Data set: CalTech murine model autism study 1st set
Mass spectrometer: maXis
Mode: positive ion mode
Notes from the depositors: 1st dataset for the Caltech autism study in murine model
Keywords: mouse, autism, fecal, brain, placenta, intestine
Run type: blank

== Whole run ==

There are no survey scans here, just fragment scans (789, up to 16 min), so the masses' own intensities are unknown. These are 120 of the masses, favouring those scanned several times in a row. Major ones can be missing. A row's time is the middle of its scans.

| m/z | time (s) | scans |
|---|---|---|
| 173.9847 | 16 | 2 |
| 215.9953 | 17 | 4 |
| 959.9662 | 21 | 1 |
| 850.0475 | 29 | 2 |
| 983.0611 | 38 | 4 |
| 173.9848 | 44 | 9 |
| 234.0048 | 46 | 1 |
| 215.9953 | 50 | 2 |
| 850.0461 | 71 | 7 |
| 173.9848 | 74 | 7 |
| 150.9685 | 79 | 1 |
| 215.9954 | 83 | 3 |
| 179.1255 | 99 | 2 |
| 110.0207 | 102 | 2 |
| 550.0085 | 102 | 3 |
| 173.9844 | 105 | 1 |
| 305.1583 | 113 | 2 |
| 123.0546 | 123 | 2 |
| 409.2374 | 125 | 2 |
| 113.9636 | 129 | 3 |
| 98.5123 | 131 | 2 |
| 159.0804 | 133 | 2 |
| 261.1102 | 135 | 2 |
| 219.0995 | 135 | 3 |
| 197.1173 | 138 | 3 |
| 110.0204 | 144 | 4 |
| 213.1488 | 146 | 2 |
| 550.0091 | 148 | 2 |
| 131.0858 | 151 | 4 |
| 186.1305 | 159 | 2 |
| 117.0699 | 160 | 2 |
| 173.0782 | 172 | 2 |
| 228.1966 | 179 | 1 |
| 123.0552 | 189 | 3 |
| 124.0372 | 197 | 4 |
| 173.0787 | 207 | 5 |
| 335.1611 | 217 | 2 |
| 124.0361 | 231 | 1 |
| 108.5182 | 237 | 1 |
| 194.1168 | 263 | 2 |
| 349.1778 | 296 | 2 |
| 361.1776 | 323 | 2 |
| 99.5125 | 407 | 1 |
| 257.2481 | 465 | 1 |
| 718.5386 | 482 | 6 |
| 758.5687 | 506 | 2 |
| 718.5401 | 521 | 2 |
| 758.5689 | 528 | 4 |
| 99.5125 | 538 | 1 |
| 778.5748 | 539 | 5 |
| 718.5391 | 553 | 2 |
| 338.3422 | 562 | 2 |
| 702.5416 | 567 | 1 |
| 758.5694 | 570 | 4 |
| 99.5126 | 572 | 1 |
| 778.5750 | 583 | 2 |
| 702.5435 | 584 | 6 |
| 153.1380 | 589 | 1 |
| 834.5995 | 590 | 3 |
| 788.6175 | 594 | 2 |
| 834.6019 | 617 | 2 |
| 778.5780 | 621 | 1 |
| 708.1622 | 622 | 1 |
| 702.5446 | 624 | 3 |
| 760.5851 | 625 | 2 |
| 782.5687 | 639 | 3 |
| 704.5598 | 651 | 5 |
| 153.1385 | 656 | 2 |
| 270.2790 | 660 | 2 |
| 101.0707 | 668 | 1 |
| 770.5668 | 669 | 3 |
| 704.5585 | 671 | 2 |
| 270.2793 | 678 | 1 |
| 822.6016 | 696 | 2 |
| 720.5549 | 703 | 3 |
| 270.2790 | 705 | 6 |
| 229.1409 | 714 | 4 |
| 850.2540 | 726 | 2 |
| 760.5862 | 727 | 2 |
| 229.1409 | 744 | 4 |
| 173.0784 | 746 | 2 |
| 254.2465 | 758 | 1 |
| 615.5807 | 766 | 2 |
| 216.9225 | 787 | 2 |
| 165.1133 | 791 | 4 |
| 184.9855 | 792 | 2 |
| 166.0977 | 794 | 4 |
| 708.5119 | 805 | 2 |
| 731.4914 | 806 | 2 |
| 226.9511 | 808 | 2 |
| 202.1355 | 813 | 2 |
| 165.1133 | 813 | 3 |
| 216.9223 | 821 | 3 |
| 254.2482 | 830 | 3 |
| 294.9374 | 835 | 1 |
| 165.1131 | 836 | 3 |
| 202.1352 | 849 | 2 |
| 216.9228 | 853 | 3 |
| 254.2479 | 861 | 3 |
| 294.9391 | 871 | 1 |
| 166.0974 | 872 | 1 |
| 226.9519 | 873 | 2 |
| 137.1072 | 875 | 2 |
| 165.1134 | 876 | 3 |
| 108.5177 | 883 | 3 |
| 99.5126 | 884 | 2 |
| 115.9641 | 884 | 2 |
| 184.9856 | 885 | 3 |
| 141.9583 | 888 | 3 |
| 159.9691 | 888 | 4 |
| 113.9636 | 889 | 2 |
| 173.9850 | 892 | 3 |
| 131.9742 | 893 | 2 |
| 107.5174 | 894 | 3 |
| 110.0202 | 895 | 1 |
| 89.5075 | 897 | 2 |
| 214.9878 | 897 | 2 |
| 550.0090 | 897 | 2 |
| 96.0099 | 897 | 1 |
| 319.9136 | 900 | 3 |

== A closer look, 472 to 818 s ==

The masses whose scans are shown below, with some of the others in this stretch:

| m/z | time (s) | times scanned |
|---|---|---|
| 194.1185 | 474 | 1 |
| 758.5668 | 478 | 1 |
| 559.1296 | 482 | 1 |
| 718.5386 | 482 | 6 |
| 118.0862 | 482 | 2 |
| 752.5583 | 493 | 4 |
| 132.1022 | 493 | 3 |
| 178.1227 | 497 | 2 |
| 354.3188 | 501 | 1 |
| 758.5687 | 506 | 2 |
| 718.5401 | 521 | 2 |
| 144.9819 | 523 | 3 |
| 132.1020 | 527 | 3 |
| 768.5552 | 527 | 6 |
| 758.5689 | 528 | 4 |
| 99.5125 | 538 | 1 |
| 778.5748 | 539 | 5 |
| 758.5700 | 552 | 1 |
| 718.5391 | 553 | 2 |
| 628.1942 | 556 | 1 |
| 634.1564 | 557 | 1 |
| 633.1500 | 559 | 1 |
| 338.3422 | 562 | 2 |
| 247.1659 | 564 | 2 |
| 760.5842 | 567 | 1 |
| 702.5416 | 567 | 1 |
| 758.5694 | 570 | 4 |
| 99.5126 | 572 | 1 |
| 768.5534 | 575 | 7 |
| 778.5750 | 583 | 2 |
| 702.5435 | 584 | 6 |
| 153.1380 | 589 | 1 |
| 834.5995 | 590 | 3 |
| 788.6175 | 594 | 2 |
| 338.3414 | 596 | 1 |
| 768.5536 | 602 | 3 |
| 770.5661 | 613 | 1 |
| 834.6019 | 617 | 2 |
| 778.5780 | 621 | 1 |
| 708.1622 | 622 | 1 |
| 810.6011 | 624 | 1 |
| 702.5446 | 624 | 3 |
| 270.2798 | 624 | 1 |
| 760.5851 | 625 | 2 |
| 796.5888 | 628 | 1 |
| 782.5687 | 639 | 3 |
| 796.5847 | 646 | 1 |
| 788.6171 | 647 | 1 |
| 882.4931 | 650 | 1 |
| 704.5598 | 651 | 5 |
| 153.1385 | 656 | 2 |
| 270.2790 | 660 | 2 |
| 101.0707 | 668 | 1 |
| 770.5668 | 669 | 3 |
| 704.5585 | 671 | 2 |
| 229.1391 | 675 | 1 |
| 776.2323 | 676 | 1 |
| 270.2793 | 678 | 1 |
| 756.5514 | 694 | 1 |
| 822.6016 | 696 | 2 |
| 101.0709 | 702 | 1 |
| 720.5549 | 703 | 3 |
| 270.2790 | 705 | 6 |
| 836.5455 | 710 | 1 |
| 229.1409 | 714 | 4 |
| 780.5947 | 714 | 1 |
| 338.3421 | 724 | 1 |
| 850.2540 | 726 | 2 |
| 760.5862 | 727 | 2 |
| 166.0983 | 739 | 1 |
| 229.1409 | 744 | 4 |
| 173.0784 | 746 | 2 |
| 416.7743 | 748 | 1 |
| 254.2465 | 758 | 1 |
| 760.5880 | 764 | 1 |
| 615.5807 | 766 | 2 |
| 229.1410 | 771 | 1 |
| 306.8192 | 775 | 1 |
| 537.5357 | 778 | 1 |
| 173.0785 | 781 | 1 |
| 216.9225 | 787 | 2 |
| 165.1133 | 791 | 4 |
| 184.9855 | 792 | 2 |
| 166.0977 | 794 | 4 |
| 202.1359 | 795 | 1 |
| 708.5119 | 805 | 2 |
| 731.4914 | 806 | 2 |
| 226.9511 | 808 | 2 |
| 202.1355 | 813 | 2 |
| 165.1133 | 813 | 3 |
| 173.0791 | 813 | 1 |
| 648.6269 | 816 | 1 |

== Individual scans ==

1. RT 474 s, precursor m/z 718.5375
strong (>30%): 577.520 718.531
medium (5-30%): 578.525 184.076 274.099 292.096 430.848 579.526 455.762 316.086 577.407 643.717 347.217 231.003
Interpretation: The ion is C39H77NO8P+. Confidence 0.99. Likely class: Glycerophospholipids.
Annotated peaks: 184.076 = C12H10NO+ | 231.003 = C8H8O6P+ | 577.520 = C37H69O4+ | 718.531 = C39H77NO8P+ (precursor)

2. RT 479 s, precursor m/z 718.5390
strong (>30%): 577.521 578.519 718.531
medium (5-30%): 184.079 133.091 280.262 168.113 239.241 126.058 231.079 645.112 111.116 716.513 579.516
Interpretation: The ion is C39H77NO8P+. Confidence 0.99. Likely class: Glycerophospholipids.
Annotated peaks: 111.116 = C8H15+ | 231.079 = C17H11O+ | 280.262 = C18H34NO+ | 577.521 = C37H69O4+ | 718.531 = C39H77NO8P+ (precursor)

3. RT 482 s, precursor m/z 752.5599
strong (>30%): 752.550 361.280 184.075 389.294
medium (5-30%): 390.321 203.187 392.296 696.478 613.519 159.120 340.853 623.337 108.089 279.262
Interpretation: Ion formula probably C43H79NO7P+.

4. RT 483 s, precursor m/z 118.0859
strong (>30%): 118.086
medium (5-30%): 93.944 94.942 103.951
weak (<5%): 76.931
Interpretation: Ion formula probably C5H12NO2+.

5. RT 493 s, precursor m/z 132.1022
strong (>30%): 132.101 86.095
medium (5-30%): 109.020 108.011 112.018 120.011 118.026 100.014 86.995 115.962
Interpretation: The ion is C6H14NO2+. A better scan would help confirm this.

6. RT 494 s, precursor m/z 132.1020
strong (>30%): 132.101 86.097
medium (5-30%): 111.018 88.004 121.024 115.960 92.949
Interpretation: [M+H]+ of C6H13NO2; a weak lead is Leucine, CC(C)CC(N)C(=O)O or something close to it. Confidence 0.57. Likely class: Carboxylic acids and derivatives. A better scan would help confirm this.
Annotated peaks: 86.097 = C5H12N+ loss of CH2O2 | 132.101 = C6H14NO2+ (precursor)

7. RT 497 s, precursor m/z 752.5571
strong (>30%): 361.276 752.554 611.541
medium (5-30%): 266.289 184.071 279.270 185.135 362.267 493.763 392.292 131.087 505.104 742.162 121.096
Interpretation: The ion is C43H79NO7P+. Confidence 0.99. Likely class: Glycerophospholipids.
Annotated peaks: 361.276 = C26H35N+• | 362.267 = C22H36NO3+ | 611.541 = C41H71O3+ | 752.554 = C43H79NO7P+ (precursor)

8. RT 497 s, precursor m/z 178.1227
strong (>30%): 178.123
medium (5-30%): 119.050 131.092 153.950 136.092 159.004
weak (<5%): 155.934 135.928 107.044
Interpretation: Ion formula probably C11H16NO+.

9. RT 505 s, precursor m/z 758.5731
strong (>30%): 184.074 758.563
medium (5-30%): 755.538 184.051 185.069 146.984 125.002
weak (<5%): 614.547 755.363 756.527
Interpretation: Likely formula C42H80NO8P ([M+H]+, ion C42H81NO8P+). A better scan would help confirm this. Confidence 0.79.
Annotated peaks: 146.984 = C4H4O4P+ | 614.547 = C40H72NO3+ | 758.563 = C42H81NO8P+ (precursor)

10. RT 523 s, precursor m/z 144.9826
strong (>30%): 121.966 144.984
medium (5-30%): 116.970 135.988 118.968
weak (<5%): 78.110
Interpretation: Ion formula probably C5H2N2NaS+. A better scan would help confirm this. Much of the strong signal is not assigned to this ion.

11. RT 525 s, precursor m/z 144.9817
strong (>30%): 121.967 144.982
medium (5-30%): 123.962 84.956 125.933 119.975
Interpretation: Ion formula probably C5H2N2NaS+. A better scan would help confirm this. Much of the strong signal is not assigned to this ion.

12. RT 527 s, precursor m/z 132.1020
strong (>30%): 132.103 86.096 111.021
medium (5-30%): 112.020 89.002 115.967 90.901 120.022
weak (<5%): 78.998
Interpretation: [M+H]+ of C6H13NO2; a weak lead is Leucine, CC(C)CC(N)C(=O)O or something close to it. Confidence 0.58. Likely class: Carboxylic acids and derivatives. A better scan would help confirm this.
Annotated peaks: 86.096 = C5H12N+ loss of CH2O2 | 132.103 = C6H14NO2+ (precursor)

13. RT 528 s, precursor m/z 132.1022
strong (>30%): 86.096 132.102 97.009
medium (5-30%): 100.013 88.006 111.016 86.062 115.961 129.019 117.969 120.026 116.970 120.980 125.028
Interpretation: The ion is C6H14NO2+. A better scan would help confirm this.

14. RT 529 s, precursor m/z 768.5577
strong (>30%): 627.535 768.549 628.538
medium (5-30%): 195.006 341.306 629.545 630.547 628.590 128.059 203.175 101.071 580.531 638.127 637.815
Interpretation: A weak lead: PE 38:4, C43H78NO8P, [M+H]+. Confidence 0.57.
Annotated peaks: 627.535 = C41H71O4+ | 628.538 = C37H75NO4P+ | 629.545 = C41H73O4+ | 768.549 = C43H79NO8P+ (precursor)

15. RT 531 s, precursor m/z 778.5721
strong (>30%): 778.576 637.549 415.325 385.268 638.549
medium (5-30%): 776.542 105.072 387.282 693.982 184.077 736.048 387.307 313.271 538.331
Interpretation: Ion formula probably C45H81NO7P+.

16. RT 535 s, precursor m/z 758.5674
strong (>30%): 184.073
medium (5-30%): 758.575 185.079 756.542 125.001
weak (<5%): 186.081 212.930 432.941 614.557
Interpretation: Likely formula C42H80NO8P ([M+H]+, ion C42H81NO8P+). Confidence 0.83. Likely class: Glycerophospholipids.
Annotated peaks: 184.073 = C5H15NO4P+ | 185.079 = C9H13O4+ | 614.557 = C37H77NO3P+ | 758.575 = C42H81NO8P+ (precursor)

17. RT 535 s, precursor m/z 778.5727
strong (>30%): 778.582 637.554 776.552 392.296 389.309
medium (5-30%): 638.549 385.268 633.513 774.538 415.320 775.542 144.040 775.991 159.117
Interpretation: Precursor loses C2H8NO4P to 637.554.

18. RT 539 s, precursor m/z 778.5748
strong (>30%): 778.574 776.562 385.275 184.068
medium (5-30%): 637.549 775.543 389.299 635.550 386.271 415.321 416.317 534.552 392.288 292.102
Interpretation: Ion formula probably C45H81NO7P+.

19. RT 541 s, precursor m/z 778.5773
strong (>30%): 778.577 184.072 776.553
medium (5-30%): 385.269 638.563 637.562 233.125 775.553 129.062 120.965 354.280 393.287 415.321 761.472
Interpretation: Ion formula probably C45H81NO7P+. A better scan would help confirm this.

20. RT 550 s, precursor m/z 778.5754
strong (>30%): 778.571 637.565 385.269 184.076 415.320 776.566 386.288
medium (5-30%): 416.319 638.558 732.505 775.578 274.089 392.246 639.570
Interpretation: Ion formula probably C45H81NO7P+.
Annotated peaks: 184.076 = C12H10NO+ | 385.269 = C18H42O6P+ | 415.320 = C27H43O3+ | 637.565 = C40H78O3P+ | 638.558 = C39H77NO3P+ | 732.505 = C43H73O7P+•

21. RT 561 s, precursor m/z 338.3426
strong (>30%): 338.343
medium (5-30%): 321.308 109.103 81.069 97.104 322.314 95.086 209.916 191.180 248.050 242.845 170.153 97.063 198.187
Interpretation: Ion formula probably C22H44NO+.

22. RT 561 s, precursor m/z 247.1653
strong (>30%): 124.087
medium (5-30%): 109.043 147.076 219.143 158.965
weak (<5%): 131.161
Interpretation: Ion formula probably C12H19N6+. A better scan would help confirm this. Confidence 0.83.
Annotated peaks: 124.087 = C6H10N3+

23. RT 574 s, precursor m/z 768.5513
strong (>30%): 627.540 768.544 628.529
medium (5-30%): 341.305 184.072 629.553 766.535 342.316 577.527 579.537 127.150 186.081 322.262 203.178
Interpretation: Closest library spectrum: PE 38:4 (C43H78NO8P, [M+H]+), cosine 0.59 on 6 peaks; too weak to name it.

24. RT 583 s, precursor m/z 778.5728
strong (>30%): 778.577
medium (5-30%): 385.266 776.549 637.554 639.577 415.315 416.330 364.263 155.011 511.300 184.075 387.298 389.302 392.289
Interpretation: Ion formula probably C45H81NO7P+.

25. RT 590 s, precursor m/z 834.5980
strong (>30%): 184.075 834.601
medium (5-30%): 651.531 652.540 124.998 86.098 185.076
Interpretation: Likely formula C48H84NO8P ([M+H]+, ion C48H85NO8P+). Confidence 0.94. Likely class: Glycerophospholipids.
Annotated peaks: 184.075 = C12H10NO+ | 834.601 = C48H85NO8P+ (precursor)

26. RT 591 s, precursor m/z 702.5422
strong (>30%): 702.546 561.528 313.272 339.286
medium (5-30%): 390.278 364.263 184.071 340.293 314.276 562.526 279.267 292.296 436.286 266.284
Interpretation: The ion is C39H77NO7P+. Confidence 0.98. Likely class: Glycerophospholipids.
Annotated peaks: 266.284 = C18H36N+ | 279.267 = C19H35O+ | 313.272 = C19H37O3+ | 339.286 = C21H39O3+ | 364.263 = C25H34NO+ | 390.278 = C20H41NO4P+ | 562.526 = C33H73NO3P+ | 702.546 = C39H77NO7P+ (precursor)

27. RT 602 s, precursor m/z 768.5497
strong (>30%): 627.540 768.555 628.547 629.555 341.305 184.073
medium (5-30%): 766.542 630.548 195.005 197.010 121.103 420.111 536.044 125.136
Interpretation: Ion formula probably C43H79NO8P+.

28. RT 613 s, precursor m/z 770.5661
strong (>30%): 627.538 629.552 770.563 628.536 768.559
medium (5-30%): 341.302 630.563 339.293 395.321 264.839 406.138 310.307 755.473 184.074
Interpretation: Ion formula probably C43H81NO8P+.

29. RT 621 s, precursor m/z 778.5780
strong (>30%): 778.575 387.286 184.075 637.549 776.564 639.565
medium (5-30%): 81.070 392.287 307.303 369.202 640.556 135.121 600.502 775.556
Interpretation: Unassigned.

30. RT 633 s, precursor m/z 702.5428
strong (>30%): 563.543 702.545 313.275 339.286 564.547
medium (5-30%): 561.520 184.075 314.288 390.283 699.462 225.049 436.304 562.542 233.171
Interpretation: Ion formula probably C39H77NO7P+.

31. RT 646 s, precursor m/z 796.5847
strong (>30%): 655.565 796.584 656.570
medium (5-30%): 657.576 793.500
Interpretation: phosphatidylethanolamine; PE 40:4; C45H82NO8P; [M+H]+. Sum composition; the individual chains are not resolved.
Annotated peaks: 655.565 = C43H75O4+

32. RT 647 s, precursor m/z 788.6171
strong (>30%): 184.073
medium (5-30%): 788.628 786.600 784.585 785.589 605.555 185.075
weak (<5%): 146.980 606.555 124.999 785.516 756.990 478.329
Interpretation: Likely formula C44H86NO8P ([M+H]+, ion C44H87NO8P+). Confidence 0.92. Likely class: Glycerophospholipids.
Annotated peaks: 124.999 = C2H6O4P+ | 184.073 = C5H15NO4P+ | 478.329 = C24H49NO6P+ | 605.555 = C42H71NO+•

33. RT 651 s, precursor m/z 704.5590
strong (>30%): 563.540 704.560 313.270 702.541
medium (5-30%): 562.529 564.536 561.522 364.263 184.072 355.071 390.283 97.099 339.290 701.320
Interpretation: Ion formula probably C39H79NO7P+. Confidence 0.78. Likely class: Glycerophospholipids.
Annotated peaks: 184.072 = C5H15NO4P+ | 313.270 = C19H37O3+ | 339.290 = C21H39O3+ | 364.263 = C25H34NO+ | 561.522 = C37H69O3+ | 562.529 = C33H73NO3P+ | 563.540 = C37H71O3+ | 564.536 = C36H70NO3+ | 704.560 = C39H79NO7P+ (precursor)

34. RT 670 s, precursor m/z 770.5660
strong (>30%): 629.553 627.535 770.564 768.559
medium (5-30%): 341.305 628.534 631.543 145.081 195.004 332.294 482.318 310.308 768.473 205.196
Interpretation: phosphatidylethanolamine; PE 38:3; C43H80NO8P; [M+H]+.
Annotated peaks: 195.004 = C5H8O6P+ | 205.196 = C15H25+ | 310.308 = C20H40NO+ | 332.294 = C22H38NO+ | 341.305 = C21H41O3+ | 627.535 = C41H71O4+ | 770.564 = C43H81NO8P+ (precursor)

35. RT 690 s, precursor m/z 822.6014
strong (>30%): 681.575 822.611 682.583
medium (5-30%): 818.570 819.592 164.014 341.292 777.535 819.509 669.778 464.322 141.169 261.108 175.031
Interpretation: Fragments are those of a phosphatidylethanolamine. Mass fits PE 42:5, C47H84NO8P, as [M+H]+. Sum composition; the individual chains are not resolved.
Annotated peaks: 261.108 = C8H22O7P+ | 682.583 = C41H81NO4P+ | 777.535 = C45H78O8P+ loss of C2H7N

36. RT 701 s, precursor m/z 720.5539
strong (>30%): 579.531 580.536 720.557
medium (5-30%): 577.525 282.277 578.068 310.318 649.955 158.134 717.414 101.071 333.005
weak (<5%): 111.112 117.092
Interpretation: Lipid: PE 34:0 (C39H78NO8P, [M+H]+). Only the total of carbons and double bonds is known.
Annotated peaks: 282.277 = C18H36NO+ | 579.531 = C37H71O4+ | 720.557 = C39H79NO8P+ (precursor)

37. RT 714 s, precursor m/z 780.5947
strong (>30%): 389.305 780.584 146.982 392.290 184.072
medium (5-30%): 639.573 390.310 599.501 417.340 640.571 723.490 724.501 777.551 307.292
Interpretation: The ion is C45H83NO7P+. Confidence 0.99. Likely class: Glycerophospholipids.
Annotated peaks: 184.072 = C5H15NO4P+ | 389.305 = C25H41O3+ | 392.290 = C20H43NO4P+ | 417.340 = C30H43N+• | 599.501 = C39H67O4+ | 639.573 = C43H75O3+ | 780.584 = C45H83NO7P+ (precursor)

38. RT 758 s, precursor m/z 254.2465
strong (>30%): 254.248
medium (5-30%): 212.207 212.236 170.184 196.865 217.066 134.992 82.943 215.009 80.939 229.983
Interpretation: Ion formula probably C16H32NO+. A better scan would help confirm this.

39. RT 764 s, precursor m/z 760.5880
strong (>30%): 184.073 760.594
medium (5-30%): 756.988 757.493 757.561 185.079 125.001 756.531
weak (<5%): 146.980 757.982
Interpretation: Likely formula C42H82NO8P ([M+H]+, ion C42H83NO8P+). Confidence 0.88. Likely class: Glycerophospholipids.
Annotated peaks: 184.073 = C5H15NO4P+

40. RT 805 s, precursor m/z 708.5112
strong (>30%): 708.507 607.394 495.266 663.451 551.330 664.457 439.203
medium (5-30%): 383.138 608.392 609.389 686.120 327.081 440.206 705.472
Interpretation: Ion formula probably C49H67NNaO+. Confidence 0.57.
Annotated peaks: 383.138 = C27H20NaO+ | 439.203 = C31H28NaO+ | 495.266 = C35H36NaO+ | 551.330 = C39H44NaO+ | 608.392 = C43H53NaO+• | 609.389 = C42H52NNaO+• | 663.451 = C47H60NaO+ loss of C2H7N | 664.457 = C47H61NaO+• | 708.507 = C49H67NNaO+ (precursor)

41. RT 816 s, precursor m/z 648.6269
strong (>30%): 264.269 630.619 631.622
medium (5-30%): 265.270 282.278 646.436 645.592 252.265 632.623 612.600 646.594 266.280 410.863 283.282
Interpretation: Cer 18:1;O2/24:1, C42H81NO3, [M+H]+; ceramide by its class-specific fragments.
Annotated peaks: 264.269 = C18H34N+ | 282.278 = C18H36NO+ | 630.619 = C42H80NO2+ loss of H2O

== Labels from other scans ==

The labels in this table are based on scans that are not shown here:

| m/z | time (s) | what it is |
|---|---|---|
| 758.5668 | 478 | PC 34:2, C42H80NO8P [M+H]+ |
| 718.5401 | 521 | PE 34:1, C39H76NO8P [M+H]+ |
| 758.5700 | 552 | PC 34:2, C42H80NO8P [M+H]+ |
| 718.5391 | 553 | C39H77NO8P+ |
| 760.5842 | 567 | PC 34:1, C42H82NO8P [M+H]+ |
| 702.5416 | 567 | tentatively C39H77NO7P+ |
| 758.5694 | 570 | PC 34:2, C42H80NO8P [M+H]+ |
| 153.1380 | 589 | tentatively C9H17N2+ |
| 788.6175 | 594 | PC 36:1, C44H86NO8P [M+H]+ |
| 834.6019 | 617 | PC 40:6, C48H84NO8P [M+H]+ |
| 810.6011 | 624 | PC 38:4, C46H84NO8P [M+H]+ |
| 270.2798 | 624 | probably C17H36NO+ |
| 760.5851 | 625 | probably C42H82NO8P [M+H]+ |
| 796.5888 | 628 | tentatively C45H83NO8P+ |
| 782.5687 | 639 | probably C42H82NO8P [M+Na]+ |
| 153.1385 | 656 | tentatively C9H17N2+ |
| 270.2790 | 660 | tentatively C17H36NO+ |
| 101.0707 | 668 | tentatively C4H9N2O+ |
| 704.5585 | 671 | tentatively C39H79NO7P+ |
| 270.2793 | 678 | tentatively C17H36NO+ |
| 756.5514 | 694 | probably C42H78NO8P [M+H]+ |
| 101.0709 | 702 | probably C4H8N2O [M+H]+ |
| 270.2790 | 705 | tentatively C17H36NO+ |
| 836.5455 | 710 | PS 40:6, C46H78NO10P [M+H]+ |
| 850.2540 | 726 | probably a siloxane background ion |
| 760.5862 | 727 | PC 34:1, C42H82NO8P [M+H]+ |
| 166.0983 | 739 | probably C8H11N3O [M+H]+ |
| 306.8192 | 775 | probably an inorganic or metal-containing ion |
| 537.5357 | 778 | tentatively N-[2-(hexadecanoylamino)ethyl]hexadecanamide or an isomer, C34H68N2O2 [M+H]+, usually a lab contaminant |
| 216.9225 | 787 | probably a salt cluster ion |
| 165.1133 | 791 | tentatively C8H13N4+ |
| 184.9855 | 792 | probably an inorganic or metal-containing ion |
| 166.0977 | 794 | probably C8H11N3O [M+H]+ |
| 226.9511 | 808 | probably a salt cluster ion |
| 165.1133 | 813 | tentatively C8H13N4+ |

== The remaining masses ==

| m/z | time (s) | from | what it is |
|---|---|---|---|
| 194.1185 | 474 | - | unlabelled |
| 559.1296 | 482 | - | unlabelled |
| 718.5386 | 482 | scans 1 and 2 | C39H77NO8P+ |
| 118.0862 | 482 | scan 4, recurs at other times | tentatively C5H12NO2+ (perhaps background, or a peak's tail) |
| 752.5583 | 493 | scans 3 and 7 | tentatively C43H79NO7P+ |
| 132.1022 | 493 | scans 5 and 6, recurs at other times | tentatively Leucine or an isomer, C6H13NO2 [M+H]+ (perhaps background, or a peak's tail) |
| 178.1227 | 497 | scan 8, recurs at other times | tentatively C11H16NO+ (perhaps background, or a peak's tail) |
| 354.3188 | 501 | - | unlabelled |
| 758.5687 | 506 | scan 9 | probably C42H80NO8P [M+H]+ |
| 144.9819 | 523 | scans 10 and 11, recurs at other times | tentatively C5H2N2NaS+ (the spectrum may be mixed) (perhaps background, or a peak's tail) |
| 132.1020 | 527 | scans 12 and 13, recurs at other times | tentatively Leucine or an isomer, C6H13NO2 [M+H]+ (perhaps background, or a peak's tail) |
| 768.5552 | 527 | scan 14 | tentatively PE 38:4, C43H78NO8P [M+H]+ |
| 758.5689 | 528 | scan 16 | probably C42H80NO8P [M+H]+ |
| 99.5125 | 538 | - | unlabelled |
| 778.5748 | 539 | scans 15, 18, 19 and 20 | tentatively C45H81NO7P+ |
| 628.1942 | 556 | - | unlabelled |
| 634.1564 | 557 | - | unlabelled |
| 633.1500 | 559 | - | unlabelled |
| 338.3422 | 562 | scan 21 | tentatively C22H44NO+ |
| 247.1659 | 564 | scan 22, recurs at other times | tentatively C12H19N6+ (perhaps background, or a peak's tail) |
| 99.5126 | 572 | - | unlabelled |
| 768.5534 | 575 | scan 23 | unlabelled |
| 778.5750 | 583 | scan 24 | tentatively C45H81NO7P+ |
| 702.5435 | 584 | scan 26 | C39H77NO7P+ |
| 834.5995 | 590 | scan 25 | probably C48H84NO8P [M+H]+ |
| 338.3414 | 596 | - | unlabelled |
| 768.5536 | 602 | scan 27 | tentatively C43H79NO8P+ |
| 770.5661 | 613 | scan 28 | tentatively C43H81NO8P+ |
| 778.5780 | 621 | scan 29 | unlabelled |
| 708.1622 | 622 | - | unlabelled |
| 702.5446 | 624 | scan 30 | tentatively C39H77NO7P+ |
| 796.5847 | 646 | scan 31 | PE 40:4, C45H82NO8P [M+H]+ |
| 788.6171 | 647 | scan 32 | probably C44H86NO8P [M+H]+ |
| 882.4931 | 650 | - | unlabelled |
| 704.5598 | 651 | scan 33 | tentatively C39H79NO7P+ |
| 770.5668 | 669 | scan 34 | PE 38:3, C43H80NO8P [M+H]+ |
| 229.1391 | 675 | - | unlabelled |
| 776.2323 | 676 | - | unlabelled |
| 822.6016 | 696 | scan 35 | PE 42:5, C47H84NO8P [M+H]+ |
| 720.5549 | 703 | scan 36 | PE 34:0, C39H78NO8P [M+H]+ |
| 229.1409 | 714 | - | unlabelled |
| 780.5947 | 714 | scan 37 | C45H83NO7P+ |
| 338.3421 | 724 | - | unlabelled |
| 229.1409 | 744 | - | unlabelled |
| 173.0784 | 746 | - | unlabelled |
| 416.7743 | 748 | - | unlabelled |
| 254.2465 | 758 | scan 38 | tentatively C16H32NO+ |
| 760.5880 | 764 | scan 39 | probably C42H82NO8P [M+H]+ |
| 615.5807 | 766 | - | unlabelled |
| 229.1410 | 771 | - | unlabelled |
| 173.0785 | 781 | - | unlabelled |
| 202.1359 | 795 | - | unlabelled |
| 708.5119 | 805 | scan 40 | tentatively C49H67NNaO+ |
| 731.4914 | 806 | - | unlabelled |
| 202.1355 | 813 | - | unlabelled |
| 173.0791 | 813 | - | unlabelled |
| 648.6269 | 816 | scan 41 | Cer 18:1;O2/24:1, C42H81NO3 [M+H]+ |